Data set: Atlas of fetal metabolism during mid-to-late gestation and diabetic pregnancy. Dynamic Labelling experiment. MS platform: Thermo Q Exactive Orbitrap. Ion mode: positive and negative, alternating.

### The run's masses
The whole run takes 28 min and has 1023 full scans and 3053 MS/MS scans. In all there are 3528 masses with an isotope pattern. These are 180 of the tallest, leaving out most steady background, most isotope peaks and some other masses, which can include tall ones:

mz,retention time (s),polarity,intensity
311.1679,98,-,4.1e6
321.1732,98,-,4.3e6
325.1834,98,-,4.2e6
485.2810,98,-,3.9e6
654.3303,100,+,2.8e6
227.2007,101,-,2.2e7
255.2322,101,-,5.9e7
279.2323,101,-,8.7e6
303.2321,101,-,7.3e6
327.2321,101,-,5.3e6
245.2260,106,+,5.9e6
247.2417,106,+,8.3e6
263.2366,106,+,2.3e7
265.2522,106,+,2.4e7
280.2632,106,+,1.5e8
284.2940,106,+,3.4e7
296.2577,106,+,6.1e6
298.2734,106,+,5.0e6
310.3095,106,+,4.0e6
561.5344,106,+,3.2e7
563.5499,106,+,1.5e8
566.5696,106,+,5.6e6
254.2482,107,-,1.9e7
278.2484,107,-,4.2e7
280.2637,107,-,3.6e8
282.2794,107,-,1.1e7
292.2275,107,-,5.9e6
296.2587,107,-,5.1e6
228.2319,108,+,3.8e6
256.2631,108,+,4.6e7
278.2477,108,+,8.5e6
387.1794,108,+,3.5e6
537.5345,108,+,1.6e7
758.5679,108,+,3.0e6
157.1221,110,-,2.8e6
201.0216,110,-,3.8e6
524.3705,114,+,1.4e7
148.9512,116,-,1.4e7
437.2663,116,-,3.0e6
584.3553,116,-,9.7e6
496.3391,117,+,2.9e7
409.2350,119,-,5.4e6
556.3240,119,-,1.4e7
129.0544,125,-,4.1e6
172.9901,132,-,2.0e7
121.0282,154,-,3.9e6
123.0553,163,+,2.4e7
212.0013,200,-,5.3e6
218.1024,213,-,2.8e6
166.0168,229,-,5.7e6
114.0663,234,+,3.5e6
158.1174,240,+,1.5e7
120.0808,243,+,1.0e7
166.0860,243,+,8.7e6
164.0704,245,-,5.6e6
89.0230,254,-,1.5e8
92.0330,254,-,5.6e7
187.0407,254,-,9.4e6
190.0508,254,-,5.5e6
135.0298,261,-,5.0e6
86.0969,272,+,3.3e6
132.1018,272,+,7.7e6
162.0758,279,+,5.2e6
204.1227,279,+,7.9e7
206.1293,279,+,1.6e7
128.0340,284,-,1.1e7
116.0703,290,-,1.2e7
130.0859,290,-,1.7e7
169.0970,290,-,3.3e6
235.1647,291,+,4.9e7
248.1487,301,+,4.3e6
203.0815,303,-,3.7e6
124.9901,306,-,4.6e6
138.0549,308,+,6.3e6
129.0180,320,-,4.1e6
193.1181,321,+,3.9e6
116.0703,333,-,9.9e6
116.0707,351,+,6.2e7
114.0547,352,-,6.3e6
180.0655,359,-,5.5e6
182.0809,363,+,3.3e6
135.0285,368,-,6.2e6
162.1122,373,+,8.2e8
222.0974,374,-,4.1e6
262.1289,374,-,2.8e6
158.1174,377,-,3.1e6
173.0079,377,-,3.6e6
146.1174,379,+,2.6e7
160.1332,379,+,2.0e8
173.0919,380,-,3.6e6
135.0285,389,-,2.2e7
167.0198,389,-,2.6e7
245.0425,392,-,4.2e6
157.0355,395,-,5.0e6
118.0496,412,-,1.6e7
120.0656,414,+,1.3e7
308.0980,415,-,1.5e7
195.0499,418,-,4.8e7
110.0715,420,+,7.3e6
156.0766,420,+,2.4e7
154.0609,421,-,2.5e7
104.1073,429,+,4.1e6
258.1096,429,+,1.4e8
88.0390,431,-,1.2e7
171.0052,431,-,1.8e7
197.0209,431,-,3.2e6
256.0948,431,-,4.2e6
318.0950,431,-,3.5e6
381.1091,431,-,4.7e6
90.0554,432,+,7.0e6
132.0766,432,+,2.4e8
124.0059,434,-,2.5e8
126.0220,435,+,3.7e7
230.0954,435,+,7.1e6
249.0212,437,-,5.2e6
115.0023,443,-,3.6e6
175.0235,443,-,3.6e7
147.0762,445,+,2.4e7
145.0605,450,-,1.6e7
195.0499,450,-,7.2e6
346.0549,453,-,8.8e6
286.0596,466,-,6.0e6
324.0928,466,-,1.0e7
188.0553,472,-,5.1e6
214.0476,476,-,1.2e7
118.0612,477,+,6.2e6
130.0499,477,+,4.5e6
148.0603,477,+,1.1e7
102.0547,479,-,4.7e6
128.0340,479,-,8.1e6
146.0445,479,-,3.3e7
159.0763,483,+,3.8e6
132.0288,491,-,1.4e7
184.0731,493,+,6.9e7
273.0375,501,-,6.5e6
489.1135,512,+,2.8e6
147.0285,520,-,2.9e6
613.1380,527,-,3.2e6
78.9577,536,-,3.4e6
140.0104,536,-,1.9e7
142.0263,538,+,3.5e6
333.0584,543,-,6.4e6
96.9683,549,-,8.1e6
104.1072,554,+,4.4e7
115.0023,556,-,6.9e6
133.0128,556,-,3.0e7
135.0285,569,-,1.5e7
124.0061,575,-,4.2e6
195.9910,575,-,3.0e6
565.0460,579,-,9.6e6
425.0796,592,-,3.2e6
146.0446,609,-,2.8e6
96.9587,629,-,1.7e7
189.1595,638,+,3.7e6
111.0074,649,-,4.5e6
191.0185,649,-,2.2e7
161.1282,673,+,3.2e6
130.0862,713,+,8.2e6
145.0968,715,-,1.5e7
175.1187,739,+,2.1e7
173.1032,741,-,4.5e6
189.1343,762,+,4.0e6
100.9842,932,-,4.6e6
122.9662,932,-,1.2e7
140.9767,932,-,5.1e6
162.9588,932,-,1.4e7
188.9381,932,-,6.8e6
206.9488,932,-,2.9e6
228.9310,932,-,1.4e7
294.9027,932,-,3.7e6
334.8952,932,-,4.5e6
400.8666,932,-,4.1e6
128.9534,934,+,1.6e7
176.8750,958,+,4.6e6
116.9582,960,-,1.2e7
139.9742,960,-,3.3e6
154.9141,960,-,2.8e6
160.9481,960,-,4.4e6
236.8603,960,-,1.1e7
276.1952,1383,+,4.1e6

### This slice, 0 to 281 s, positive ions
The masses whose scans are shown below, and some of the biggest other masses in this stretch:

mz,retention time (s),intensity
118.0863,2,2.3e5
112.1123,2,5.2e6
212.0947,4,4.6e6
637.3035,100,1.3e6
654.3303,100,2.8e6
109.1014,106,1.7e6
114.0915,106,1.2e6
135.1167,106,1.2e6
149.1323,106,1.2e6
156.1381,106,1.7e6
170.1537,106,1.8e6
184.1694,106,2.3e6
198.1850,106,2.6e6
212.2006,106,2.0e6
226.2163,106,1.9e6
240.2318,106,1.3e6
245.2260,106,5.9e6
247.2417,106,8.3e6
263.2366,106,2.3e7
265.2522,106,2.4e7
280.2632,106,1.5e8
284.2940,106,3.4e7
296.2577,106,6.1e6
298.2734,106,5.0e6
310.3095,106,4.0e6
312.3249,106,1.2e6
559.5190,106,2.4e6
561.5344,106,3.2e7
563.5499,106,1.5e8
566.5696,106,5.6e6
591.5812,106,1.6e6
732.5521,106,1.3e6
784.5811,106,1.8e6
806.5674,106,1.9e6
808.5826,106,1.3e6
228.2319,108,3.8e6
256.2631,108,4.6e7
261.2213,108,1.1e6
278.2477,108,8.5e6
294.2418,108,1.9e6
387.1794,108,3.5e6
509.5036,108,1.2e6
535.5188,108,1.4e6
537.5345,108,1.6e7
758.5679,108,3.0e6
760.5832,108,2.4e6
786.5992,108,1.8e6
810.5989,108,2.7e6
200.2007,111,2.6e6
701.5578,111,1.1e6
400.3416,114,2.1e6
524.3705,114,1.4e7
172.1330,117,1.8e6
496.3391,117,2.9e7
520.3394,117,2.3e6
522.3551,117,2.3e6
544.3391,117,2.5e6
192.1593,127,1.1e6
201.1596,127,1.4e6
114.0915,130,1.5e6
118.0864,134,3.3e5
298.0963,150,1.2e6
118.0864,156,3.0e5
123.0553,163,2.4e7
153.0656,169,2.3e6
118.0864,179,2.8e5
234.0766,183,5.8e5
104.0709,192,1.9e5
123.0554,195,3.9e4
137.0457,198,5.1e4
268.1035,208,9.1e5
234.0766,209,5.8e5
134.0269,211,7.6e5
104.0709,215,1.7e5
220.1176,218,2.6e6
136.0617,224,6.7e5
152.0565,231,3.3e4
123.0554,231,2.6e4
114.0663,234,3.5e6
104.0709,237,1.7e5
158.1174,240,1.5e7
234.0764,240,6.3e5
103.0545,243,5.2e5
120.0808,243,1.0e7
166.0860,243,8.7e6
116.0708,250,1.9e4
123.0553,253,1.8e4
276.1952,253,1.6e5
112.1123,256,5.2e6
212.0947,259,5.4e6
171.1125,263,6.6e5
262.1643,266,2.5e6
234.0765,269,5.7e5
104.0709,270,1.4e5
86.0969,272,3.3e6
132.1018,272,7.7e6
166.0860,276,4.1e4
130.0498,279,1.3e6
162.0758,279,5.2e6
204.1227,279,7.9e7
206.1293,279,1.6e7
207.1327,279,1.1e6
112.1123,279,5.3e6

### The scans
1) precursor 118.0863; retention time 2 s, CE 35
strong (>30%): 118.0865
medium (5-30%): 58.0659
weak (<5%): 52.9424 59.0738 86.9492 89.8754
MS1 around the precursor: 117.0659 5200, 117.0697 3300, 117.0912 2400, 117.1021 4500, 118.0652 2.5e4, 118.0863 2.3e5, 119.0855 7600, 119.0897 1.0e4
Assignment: Composition C5H12NO2+; not identified further.
Annotated peaks:
m/z 58.0659 C3H8N+ (loss of C2H4O2)
m/z 118.0865 C5H12NO2+ precursor

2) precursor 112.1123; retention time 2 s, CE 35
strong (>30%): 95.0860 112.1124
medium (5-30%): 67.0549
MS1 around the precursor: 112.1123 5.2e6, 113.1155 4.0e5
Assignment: Composition C7H14N+; not identified further.
Annotated peaks:
m/z 67.0549 C5H7+ (loss of C2H7N)
m/z 95.0860 C7H11+ (loss of NH3)
m/z 112.1124 C7H14N+ precursor

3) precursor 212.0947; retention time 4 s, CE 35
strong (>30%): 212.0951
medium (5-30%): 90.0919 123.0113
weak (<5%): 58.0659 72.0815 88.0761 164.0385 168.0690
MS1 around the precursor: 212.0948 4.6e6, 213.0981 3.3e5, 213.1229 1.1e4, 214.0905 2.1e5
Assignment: Composition C7H18NO4S+; not identified further.
Annotated peaks:
m/z 58.0659 C3H8N+
m/z 72.0815 C4H10N+
m/z 88.0761 C4H10NO+
m/z 90.0919 C4H12NO+
m/z 123.0113 C3H7O3S+ (loss of C4H11NO)
m/z 164.0385 C5H10NO3S+
m/z 168.0690 C5H14NO3S+ (loss of C2H4O)
m/z 212.0951 C7H18NO4S+ precursor

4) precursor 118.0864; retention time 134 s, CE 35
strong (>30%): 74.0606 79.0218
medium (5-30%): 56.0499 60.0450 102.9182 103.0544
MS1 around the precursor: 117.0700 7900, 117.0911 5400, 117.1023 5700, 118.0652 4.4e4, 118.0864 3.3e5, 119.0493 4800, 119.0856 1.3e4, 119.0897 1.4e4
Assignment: Composition C5H12NO2+; not identified further. A better scan would help confirm this. Some main peaks are unassigned, so the spectrum may be mixed.

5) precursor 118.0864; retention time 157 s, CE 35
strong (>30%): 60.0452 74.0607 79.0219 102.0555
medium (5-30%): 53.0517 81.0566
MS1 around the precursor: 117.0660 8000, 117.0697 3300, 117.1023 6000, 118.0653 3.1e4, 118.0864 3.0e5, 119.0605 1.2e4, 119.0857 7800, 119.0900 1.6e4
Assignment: Tentative composition C5H12NO2+.
Annotated peaks:
m/z 60.0452 C2H6NO+ (loss of C3H6O)
m/z 74.0607 C3H8NO+ (loss of C2H4O)
m/z 102.0555 C4H8NO2+ (loss of CH4)

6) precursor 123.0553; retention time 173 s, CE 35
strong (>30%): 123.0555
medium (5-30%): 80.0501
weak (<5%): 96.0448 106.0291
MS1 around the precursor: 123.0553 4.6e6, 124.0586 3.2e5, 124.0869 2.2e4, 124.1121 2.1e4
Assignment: Likely Nicotinamide, NC(=O)c1cccnc1 or a close isomer (C6H6N2O, [M+H]+). Class: Pyridines and derivatives.
Ranked candidates for C6H6N2O [M+H]+:
Nicotinamide, NC(=O)c1cccnc1 (0.46)
none of these (0.54)
Annotated peaks:
m/z 80.0501 C5H6N+ (loss of HNCO)
m/z 96.0448 C5H6NO+ (loss of HCN)
m/z 106.0291 C6H4NO+ (loss of NH3)
m/z 123.0555 C6H7N2O+ precursor

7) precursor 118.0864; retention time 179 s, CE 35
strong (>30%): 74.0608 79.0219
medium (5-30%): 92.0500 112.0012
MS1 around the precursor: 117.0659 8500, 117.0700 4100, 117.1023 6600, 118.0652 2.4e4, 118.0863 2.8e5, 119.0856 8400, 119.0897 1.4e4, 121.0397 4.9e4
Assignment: Tentative composition C5H12NO2+. Some main peaks are unassigned, so the spectrum may be mixed.

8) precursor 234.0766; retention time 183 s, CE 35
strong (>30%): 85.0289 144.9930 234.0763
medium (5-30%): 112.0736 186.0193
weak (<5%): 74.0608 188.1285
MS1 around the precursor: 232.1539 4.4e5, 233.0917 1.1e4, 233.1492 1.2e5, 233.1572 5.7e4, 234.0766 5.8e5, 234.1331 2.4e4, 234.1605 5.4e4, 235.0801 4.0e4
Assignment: Ion C7H17NNaO4S+, likely [M+Na]+ of C7H17NO4S; structure open.
Ranked candidates for C7H17NO4S [M+Na]+:
C[N+](C)(CCO)CCCS(=O)(=O)[O-] (0.34)
none of these (0.66)
Annotated peaks:
m/z 74.0608 C3H8NO+
m/z 85.0289 C4H5O2+
m/z 112.0736 C4H11NNaO+
m/z 144.9930 C3H6NaO3S+ (loss of C4H11NO)
m/z 234.0763 C7H17NNaO4S+ precursor

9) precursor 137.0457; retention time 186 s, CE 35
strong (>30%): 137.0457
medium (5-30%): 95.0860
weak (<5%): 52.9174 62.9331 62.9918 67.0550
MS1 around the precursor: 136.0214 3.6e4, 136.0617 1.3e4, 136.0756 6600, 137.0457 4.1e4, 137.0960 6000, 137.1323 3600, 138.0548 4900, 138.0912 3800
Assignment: Composition C5H5N4O+; not identified further. A better scan would help confirm this.

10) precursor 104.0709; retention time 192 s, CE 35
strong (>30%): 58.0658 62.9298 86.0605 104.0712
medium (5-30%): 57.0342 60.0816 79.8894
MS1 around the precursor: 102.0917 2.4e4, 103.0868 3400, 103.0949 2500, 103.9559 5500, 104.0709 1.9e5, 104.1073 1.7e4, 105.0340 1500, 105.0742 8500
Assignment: [M+H]+ of C4H9NO2; a weak lead is 3-aminoisobutanoic acid, CC(CN)C(=O)O or something close to it.
Ranked candidates for C4H9NO2 [M+H]+:
3-aminoisobutanoic acid, CC(CN)C(=O)O (0.38)
none of these (0.62)
Annotated peaks:
m/z 57.0342 C3H5O+ (loss of CH5NO)
m/z 58.0658 C3H8N+ (loss of CH2O2)
m/z 60.0816 C3H10N+ (loss of CO2)
m/z 86.0605 C4H8NO+ (loss of H2O)
m/z 104.0712 C4H10NO2+ precursor

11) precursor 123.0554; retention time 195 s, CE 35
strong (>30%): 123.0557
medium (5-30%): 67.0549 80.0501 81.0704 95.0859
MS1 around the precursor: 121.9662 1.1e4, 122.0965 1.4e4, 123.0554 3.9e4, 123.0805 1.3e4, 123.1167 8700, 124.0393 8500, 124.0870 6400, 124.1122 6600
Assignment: Likely Nicotinamide, NC(=O)c1cccnc1 or a close isomer (C6H6N2O, [M+H]+).
Ranked candidates for C6H6N2O [M+H]+:
Nicotinamide, NC(=O)c1cccnc1 (0.45)
Isonicotinamide, NC(=O)c1ccncc1 (0.05)
none of these (0.50)
Annotated peaks:
m/z 67.0549 C5H7+ (loss of CN2O)
m/z 80.0501 C5H6N+ (loss of HNCO)
m/z 123.0557 C6H7N2O+ precursor

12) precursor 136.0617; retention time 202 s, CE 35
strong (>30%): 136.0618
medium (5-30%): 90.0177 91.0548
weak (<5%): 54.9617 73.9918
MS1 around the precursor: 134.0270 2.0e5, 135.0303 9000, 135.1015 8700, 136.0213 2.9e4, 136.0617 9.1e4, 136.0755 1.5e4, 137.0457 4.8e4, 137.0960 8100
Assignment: Tentative composition C5H6N5+.

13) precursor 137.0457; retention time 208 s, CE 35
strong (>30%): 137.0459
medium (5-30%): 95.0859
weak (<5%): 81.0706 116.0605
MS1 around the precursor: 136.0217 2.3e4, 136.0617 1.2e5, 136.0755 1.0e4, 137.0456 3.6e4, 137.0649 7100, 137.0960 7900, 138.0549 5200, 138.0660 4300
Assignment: Tentative composition C5H5N4O+.

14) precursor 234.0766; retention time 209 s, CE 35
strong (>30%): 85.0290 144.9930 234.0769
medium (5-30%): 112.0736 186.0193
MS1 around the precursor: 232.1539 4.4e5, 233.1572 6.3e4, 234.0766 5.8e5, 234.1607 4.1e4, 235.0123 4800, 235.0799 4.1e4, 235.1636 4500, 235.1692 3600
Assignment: Ion C7H17NNaO4S+, likely [M+Na]+ of C7H17NO4S; structure open.
Ranked candidates for C7H17NO4S [M+Na]+:
C[N+](C)(CCO)CCCS(=O)(=O)[O-] (0.34)
none of these (0.66)
Annotated peaks:
m/z 85.0290 C4H5O2+
m/z 112.0736 C4H11NNaO+
m/z 144.9930 C3H6NaO3S+ (loss of C4H11NO)
m/z 234.0769 C7H17NNaO4S+ precursor

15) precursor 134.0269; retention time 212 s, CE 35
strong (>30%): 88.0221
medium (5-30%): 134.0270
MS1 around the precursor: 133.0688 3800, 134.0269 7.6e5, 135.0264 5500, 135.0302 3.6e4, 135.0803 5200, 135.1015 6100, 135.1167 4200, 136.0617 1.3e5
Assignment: [M+H]+ of C4H7NO2S; a weak lead is Thiazolidine-4-carboxylic acid, O=C(O)C1CSCN1 or something close to it.
Ranked candidates for C4H7NO2S [M+H]+:
Thiazolidine-4-carboxylic acid, O=C(O)C1CSCN1 (0.42)
none of these (0.58)
Annotated peaks:
m/z 88.0221 C3H6NS+ (loss of CH2O2)
m/z 134.0270 C4H8NO2S+ precursor

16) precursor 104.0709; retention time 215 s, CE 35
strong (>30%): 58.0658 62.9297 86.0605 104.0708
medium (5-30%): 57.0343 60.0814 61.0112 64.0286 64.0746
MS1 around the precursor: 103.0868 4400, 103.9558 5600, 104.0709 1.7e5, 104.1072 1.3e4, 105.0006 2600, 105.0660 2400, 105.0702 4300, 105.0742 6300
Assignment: [M+H]+ of C4H9NO2; a weak lead is 3-aminoisobutanoic acid, CC(CN)C(=O)O or something close to it.
Ranked candidates for C4H9NO2 [M+H]+:
3-aminoisobutanoic acid, CC(CN)C(=O)O (0.37)
none of these (0.63)
Annotated peaks:
m/z 57.0343 C3H5O+ (loss of CH5NO)
m/z 58.0658 C3H8N+ (loss of CH2O2)
m/z 60.0814 C3H10N+ (loss of CO2)
m/z 86.0605 C4H8NO+ (loss of H2O)
m/z 104.0708 C4H10NO2+ precursor

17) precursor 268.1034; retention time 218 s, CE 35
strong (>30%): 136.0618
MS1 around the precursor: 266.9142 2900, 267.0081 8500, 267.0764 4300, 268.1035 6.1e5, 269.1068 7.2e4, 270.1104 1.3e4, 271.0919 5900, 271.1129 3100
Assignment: Likely Adenosine, Nc1ncnc2c1ncn2C1OC(CO)C(O)C1O or a close isomer (C10H13N5O4, [M+H]+). A better scan would help confirm this.
Ranked candidates for C10H13N5O4 [M+H]+:
Adenosine, Nc1ncnc2c1ncn2C1OC(CO)C(O)C1O (0.44)
none of these (0.56)
Annotated peaks:
m/z 136.0618 C5H6N5+

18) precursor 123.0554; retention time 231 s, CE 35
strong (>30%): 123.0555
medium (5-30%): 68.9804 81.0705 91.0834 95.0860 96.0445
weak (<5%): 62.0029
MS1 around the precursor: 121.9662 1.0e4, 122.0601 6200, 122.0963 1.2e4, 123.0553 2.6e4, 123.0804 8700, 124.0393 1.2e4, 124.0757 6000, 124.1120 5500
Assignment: Composition C6H7N2O+; not identified further. A better scan would help confirm this.

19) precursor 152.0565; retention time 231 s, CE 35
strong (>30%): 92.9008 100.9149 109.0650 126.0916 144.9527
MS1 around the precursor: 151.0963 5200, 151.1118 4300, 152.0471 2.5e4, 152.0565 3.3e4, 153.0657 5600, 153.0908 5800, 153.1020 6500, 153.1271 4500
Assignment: Tentative composition C5H6N5O+. Some main peaks are unassigned, so the spectrum may be mixed.

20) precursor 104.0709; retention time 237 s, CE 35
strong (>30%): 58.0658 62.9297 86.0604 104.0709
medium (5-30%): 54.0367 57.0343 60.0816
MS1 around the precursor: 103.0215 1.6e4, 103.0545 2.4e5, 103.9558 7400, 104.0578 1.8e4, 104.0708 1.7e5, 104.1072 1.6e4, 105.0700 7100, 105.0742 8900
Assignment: [M+H]+ of C4H9NO2; a weak lead is 3-aminoisobutanoic acid, CC(CN)C(=O)O or something close to it.
Ranked candidates for C4H9NO2 [M+H]+:
3-aminoisobutanoic acid, CC(CN)C(=O)O (0.38)
none of these (0.62)
Annotated peaks:
m/z 57.0343 C3H5O+ (loss of CH5NO)
m/z 58.0658 C3H8N+ (loss of CH2O2)
m/z 60.0816 C3H10N+ (loss of CO2)
m/z 86.0604 C4H8NO+ (loss of H2O)
m/z 104.0709 C4H10NO2+ precursor

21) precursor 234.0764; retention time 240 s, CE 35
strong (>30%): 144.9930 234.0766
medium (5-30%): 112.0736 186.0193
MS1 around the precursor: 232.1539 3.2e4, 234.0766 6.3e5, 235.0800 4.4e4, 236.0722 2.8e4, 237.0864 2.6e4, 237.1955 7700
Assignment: [M+Na]+ of C7H17NO4S; best candidate, uncertain: C[N+](C)(CCO)CCCS(=O)(=O)[O-]. Class: Organic sulfonic acids and derivatives.
Ranked candidates for C7H17NO4S [M+Na]+:
C[N+](C)(CCO)CCCS(=O)(=O)[O-] (0.53)
none of these (0.47)
Annotated peaks:
m/z 112.0736 C4H11NNaO+
m/z 144.9930 C3H6NaO3S+ (loss of C4H11NO)
m/z 234.0766 C7H17NNaO4S+ precursor

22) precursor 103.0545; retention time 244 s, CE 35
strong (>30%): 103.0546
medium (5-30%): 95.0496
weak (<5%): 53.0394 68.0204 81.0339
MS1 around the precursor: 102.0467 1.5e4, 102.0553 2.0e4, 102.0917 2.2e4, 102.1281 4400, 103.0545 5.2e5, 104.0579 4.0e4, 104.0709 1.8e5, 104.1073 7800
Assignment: Composition C8H7+; not identified further. A better scan would help confirm this.

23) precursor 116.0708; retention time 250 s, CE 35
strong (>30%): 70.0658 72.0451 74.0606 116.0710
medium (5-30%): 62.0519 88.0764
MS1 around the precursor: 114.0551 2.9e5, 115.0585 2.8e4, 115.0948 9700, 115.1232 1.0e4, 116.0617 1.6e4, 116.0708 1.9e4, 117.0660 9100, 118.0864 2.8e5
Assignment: Ion C5H10NO2+, likely [M+H]+ of C5H9NO2; structure open.
Annotated peaks:
m/z 70.0658 C4H8N+ (loss of CH2O2)
m/z 72.0451 C3H6NO+ (loss of C2H4O)
m/z 74.0606 C3H8NO+ (loss of C2H2O)
m/z 88.0764 C4H10NO+ (loss of CO)
m/z 116.0710 C5H10NO2+ precursor

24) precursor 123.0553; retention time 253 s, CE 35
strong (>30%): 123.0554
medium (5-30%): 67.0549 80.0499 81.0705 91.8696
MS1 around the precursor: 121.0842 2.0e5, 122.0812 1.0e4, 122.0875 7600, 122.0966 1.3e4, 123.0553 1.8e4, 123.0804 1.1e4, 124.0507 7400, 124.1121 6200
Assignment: Ion C6H7N2O+, likely [M+H]+ of C6H6N2O; structure open.

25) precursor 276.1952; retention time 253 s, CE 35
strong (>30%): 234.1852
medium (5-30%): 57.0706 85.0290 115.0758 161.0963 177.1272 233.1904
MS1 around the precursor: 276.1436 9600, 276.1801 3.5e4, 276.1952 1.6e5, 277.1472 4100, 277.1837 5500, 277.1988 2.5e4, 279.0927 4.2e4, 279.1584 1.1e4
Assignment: Tentative composition C17H26NO2+.
Annotated peaks:
m/z 57.0706 C4H9+
m/z 85.0290 C4H5O2+
m/z 115.0758 C6H11O2+
m/z 161.0963 C11H13O+
m/z 177.1272 C12H17O+ (loss of C5H9NO)
m/z 233.1904 C16H25O+ (loss of HNCO)
m/z 234.1852 C15H24NO+ (loss of C2H2O)

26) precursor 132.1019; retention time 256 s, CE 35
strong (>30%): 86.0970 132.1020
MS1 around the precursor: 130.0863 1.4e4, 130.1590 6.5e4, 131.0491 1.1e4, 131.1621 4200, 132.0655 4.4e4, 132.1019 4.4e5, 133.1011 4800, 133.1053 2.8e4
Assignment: Ion C6H14NO2+, likely [M+H]+ of C6H13NO2; structure open.
Ranked candidates for C6H13NO2 [M+H]+:
tert-leucine, CC(C)(C)C(N)C(=O)O (0.07)
Leucine, CC(C)CC(N)C(=O)O (0.03)
none of these (0.90)
Annotated peaks:
m/z 86.0970 C5H12N+ (loss of CH2O2)
m/z 132.1020 C6H14NO2+ precursor

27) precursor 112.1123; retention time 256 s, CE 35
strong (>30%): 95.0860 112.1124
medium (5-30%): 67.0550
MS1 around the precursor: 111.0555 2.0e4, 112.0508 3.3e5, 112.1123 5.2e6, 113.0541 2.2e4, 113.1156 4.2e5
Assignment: Composition C7H14N+; not identified further.
Annotated peaks:
m/z 67.0550 C5H7+ (loss of C2H7N)
m/z 95.0860 C7H11+ (loss of NH3)
m/z 112.1124 C7H14N+ precursor

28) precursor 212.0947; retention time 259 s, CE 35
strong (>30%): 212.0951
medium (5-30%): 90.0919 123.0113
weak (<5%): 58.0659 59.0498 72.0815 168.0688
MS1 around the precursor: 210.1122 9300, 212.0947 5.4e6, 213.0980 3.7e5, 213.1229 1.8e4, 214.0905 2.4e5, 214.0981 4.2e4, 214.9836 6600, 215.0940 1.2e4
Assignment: Composition C7H18NO4S+; not identified further.
Annotated peaks:
m/z 58.0659 C3H8N+
m/z 59.0498 C3H7O+
m/z 72.0815 C4H10N+
m/z 90.0919 C4H12NO+
m/z 123.0113 C3H7O3S+ (loss of C4H11NO)
m/z 168.0688 C5H14NO3S+ (loss of C2H4O)
m/z 212.0951 C7H18NO4S+ precursor

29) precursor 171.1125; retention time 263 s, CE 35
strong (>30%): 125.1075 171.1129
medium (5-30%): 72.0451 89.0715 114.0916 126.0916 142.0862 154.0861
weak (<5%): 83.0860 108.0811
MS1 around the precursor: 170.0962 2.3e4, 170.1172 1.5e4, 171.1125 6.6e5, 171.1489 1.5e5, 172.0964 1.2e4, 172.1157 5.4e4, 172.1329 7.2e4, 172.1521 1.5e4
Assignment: Composition C8H15N2O2+; not identified further.
Annotated peaks:
m/z 72.0451 C3H6NO+ (loss of C5H9NO)
m/z 83.0860 C6H11+ (loss of C2H4N2O2)
m/z 89.0715 C3H9N2O+ (loss of C5H6O)
m/z 108.0811 C7H10N+ (loss of CH5NO2)
m/z 114.0916 C6H12NO+ (loss of C2H3NO)
m/z 125.1075 C7H13N2+ (loss of CH2O2)
m/z 126.0916 C7H12NO+ (loss of CH3NO)
m/z 142.0862 C7H12NO2+ (loss of CH3N)
m/z 154.0861 C8H12NO2+ (loss of NH3)
m/z 171.1129 C8H15N2O2+ precursor

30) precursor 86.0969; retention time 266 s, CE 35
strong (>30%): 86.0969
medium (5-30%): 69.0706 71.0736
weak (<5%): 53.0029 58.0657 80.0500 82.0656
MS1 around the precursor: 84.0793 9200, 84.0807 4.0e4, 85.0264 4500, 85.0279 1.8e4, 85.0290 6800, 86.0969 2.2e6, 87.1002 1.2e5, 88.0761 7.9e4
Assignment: Comes out with scan 26, whose fragments include this mass, so it may be a piece formed before the scan. Without that clue: Tentative composition C5H12N+.
Ranked candidates for C5H11N [M+H]+:
Piperidine, C1CCNCC1 (0.10)
3-methylbut-3-en-2-amine, C=C(C)C(C)N (0.04)
none of these (0.86)
Annotated peaks:
m/z 58.0657 C3H8N+ (loss of C2H4)
m/z 69.0706 C5H9+ (loss of NH3)
m/z 86.0969 C5H12N+ precursor

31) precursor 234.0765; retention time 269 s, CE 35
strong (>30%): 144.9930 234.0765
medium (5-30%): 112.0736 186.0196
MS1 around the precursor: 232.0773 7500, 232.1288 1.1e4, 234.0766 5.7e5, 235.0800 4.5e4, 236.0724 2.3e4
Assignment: [M+Na]+ of C7H17NO4S; best candidate, uncertain: C[N+](C)(CCO)CCCS(=O)(=O)[O-].
Ranked candidates for C7H17NO4S [M+Na]+:
C[N+](C)(CCO)CCCS(=O)(=O)[O-] (0.53)
none of these (0.47)
Annotated peaks:
m/z 112.0736 C4H11NNaO+
m/z 144.9930 C3H6NaO3S+ (loss of C4H11NO)
m/z 234.0765 C7H17NNaO4S+ precursor

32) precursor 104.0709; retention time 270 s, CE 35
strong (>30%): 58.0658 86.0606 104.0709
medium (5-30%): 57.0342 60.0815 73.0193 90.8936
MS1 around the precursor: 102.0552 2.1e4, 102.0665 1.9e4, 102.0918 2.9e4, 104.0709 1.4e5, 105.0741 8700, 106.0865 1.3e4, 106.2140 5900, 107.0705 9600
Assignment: [M+H]+ of C4H9NO2; a weak lead is 3-aminoisobutanoic acid, CC(CN)C(=O)O or something close to it.
Ranked candidates for C4H9NO2 [M+H]+:
3-aminoisobutanoic acid, CC(CN)C(=O)O (0.34)
none of these (0.66)
Annotated peaks:
m/z 57.0342 C3H5O+ (loss of CH5NO)
m/z 58.0658 C3H8N+ (loss of CH2O2)
m/z 60.0815 C3H10N+ (loss of CO2)
m/z 86.0606 C4H8NO+ (loss of H2O)
m/z 104.0709 C4H10NO2+ precursor

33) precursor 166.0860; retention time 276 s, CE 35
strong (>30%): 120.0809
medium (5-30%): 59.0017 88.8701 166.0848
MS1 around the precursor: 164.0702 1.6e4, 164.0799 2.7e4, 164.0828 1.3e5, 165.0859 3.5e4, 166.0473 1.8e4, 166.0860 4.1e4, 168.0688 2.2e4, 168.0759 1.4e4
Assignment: Ion C9H12NO2+, likely [M+H]+ of C9H11NO2; structure open.
Ranked candidates for C9H11NO2 [M+H]+:
Phenylalanine, NC(Cc1ccccc1)C(=O)O (0.11)
none of these (0.89)
Annotated peaks:
m/z 120.0809 C8H10N+ (loss of CH2O2)
m/z 166.0848 C9H12NO2+ precursor

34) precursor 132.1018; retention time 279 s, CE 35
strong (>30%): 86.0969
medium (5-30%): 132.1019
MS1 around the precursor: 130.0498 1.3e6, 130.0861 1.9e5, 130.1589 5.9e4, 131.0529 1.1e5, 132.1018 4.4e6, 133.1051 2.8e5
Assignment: Ion C6H14NO2+, likely [M+H]+ of C6H13NO2; structure open.
Ranked candidates for C6H13NO2 [M+H]+:
Leucine, CC(C)CC(N)C(=O)O (0.32)
Isoleucine, CCC(C)C(N)C(=O)O (0.09)
3-aminopentan-3-yl formate, CCC(N)(CC)OC=O (0.05)
none of these (0.54)
Annotated peaks:
m/z 86.0969 C5H12N+ (loss of CH2O2)
m/z 132.1019 C6H14NO2+ precursor

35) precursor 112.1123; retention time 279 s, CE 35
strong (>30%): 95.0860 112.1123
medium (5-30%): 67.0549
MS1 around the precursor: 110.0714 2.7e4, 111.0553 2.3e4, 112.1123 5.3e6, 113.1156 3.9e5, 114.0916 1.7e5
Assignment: Composition C7H14N+; not identified further.
Annotated peaks:
m/z 67.0549 C5H7+ (loss of C2H7N)
m/z 95.0860 C7H11+ (loss of NH3)
m/z 112.1123 C7H14N+ precursor

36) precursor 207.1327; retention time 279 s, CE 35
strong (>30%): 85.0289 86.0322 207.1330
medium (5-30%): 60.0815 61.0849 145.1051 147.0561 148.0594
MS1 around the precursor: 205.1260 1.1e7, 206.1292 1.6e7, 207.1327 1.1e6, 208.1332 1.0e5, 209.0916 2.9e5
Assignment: Losses from the precursor: C3H9N to 148.0594. Fragments with one fitting formula: 60.0815 C3H10N+.

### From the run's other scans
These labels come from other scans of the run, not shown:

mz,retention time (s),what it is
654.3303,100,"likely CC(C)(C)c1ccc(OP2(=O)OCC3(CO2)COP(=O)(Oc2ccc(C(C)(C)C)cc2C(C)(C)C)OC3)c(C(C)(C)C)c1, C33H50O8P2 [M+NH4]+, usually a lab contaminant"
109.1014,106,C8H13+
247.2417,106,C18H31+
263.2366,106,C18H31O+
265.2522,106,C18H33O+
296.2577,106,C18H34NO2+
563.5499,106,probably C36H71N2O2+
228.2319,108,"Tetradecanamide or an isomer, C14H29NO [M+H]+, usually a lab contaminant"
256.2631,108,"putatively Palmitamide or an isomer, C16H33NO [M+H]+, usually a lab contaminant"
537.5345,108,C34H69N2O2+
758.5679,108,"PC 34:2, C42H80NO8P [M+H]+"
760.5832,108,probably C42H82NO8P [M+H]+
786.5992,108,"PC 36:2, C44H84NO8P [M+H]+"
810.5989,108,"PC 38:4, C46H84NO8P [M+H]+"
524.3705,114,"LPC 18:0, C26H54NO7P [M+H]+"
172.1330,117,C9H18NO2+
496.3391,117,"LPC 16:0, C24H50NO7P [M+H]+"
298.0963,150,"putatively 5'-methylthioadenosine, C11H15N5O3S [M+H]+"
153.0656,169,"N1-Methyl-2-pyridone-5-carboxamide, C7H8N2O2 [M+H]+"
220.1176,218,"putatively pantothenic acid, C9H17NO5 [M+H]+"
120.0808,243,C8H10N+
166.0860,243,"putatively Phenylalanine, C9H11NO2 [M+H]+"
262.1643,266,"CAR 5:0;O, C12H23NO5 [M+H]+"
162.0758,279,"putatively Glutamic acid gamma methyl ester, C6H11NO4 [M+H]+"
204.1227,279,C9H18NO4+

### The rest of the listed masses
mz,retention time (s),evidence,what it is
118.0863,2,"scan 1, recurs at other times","C5H12NO2+ (perhaps background, or a peak's tail)"
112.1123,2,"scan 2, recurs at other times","C7H14N+ (perhaps background, or a peak's tail)"
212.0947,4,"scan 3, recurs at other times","C7H18NO4S+ (perhaps background, or a peak's tail)"
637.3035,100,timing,"probably [M+H]+ of the molecule that gives 654.3303 (C33H50O8P2), usually a lab contaminant"
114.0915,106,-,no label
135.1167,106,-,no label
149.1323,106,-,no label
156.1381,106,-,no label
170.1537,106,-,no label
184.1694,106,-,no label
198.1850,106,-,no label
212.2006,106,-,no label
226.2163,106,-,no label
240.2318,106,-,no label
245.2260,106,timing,probably [M+H-H2O]+ of the molecule that gives 263.2366 (C18H30O)
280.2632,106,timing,probably [M+NH4]+ of the molecule that gives 263.2366 (C18H30O)
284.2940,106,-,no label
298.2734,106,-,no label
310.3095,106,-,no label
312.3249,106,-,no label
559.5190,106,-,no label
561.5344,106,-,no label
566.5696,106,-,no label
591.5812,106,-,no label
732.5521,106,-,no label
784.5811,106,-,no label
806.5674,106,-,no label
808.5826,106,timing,probably [M+Na]+ of the molecule that gives 786.5992 (PC 36:2)
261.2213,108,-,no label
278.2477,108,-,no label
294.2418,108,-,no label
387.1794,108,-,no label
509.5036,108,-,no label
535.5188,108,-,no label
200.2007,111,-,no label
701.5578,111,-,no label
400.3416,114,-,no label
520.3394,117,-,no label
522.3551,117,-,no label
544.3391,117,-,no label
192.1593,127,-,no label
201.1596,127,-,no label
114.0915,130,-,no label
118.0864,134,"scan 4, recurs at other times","probably C5H12NO2+ (the spectrum may be mixed) (perhaps background, or a peak's tail)"
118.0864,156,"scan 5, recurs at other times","tentatively C5H12NO2+ (perhaps background, or a peak's tail)"
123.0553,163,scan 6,"likely Nicotinamide or an isomer, C6H6N2O [M+H]+"
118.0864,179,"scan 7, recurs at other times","tentatively C5H12NO2+ (the spectrum may be mixed) (perhaps background, or a peak's tail)"
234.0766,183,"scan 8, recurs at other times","probably C7H17NO4S [M+Na]+ (perhaps background, or a peak's tail)"
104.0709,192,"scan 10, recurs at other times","tentatively 3-aminoisobutanoic acid or an isomer, C4H9NO2 [M+H]+ (perhaps background, or a peak's tail)"
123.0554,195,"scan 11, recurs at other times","likely Nicotinamide or an isomer, C6H6N2O [M+H]+ (perhaps background, or a peak's tail)"
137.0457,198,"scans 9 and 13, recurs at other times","probably C5H5N4O+ (perhaps background, or a peak's tail)"
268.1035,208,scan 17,"likely Adenosine or an isomer, C10H13N5O4 [M+H]+"
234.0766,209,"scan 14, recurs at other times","probably C7H17NO4S [M+Na]+ (perhaps background, or a peak's tail)"
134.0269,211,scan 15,"tentatively Thiazolidine-4-carboxylic acid or an isomer, C4H7NO2S [M+H]+"
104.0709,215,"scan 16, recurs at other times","tentatively 3-aminoisobutanoic acid or an isomer, C4H9NO2 [M+H]+ (perhaps background, or a peak's tail)"
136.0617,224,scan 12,tentatively C5H6N5+
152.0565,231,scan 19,tentatively C5H6N5O+ (the spectrum may be mixed)
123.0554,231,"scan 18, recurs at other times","probably C6H7N2O+ (perhaps background, or a peak's tail)"
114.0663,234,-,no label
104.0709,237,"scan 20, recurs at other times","tentatively 3-aminoisobutanoic acid or an isomer, C4H9NO2 [M+H]+ (perhaps background, or a peak's tail)"
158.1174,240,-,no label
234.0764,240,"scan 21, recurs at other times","tentatively C[N+](C)(CCO)CCCS(=O)(=O)[O-], C7H17NO4S [M+Na]+, usually a lab contaminant (perhaps background, or a peak's tail)"
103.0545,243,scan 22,probably C8H7+
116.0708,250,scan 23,probably C5H9NO2 [M+H]+
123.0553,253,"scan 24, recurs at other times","probably C6H6N2O [M+H]+ (perhaps background, or a peak's tail)"
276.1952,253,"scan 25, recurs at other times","tentatively C17H26NO2+ (perhaps background, or a peak's tail)"
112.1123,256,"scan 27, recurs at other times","C7H14N+ (perhaps background, or a peak's tail)"
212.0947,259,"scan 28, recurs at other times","C7H18NO4S+ (perhaps background, or a peak's tail)"
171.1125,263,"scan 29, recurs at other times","C8H15N2O2+ (perhaps background, or a peak's tail)"
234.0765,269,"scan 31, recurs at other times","tentatively C[N+](C)(CCO)CCCS(=O)(=O)[O-], C7H17NO4S [M+Na]+, usually a lab contaminant (perhaps background, or a peak's tail)"
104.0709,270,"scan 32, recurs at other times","tentatively 3-aminoisobutanoic acid or an isomer, C4H9NO2 [M+H]+ (perhaps background, or a peak's tail)"
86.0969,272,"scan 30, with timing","C5H12N+, probably an in-source fragment of the molecule that gives 132.1018 (C6H13NO2)"
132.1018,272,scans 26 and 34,probably C6H13NO2 [M+H]+
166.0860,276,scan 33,probably C9H11NO2 [M+H]+
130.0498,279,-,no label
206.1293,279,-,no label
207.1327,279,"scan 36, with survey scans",probably an isotope peak of 206.1293
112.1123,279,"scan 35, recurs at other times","C7H14N+ (perhaps background, or a peak's tail)"

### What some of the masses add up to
- At 100 s, 2 masses probably come from one molecule, likely CC(C)(C)c1ccc(OP2(=O)OCC3(CO2)COP(=O)(Oc2ccc(C(C)(C)C)cc2C(C)(C)C)OC3)c(C(C)(C)C)c1 (C33H50O8P2), usually a lab contaminant: 654.3303 [M+NH4]+ and 637.3035 [M+H]+.
- At 106 s, 3 masses probably come from one molecule, C18H30O: 263.2366 [M+H]+, 280.2632 [M+NH4]+ and 245.2260 [M+H-H2O]+.
- At 108 s, 2 masses probably come from one molecule, PC 36:2 (C44H84NO8P): 786.5992 [M+H]+ and 808.5826 [M+Na]+.
- At 272 s, 2 masses probably come from one molecule, C6H13NO2: 132.1018 [M+H]+ and 86.0969 fragment.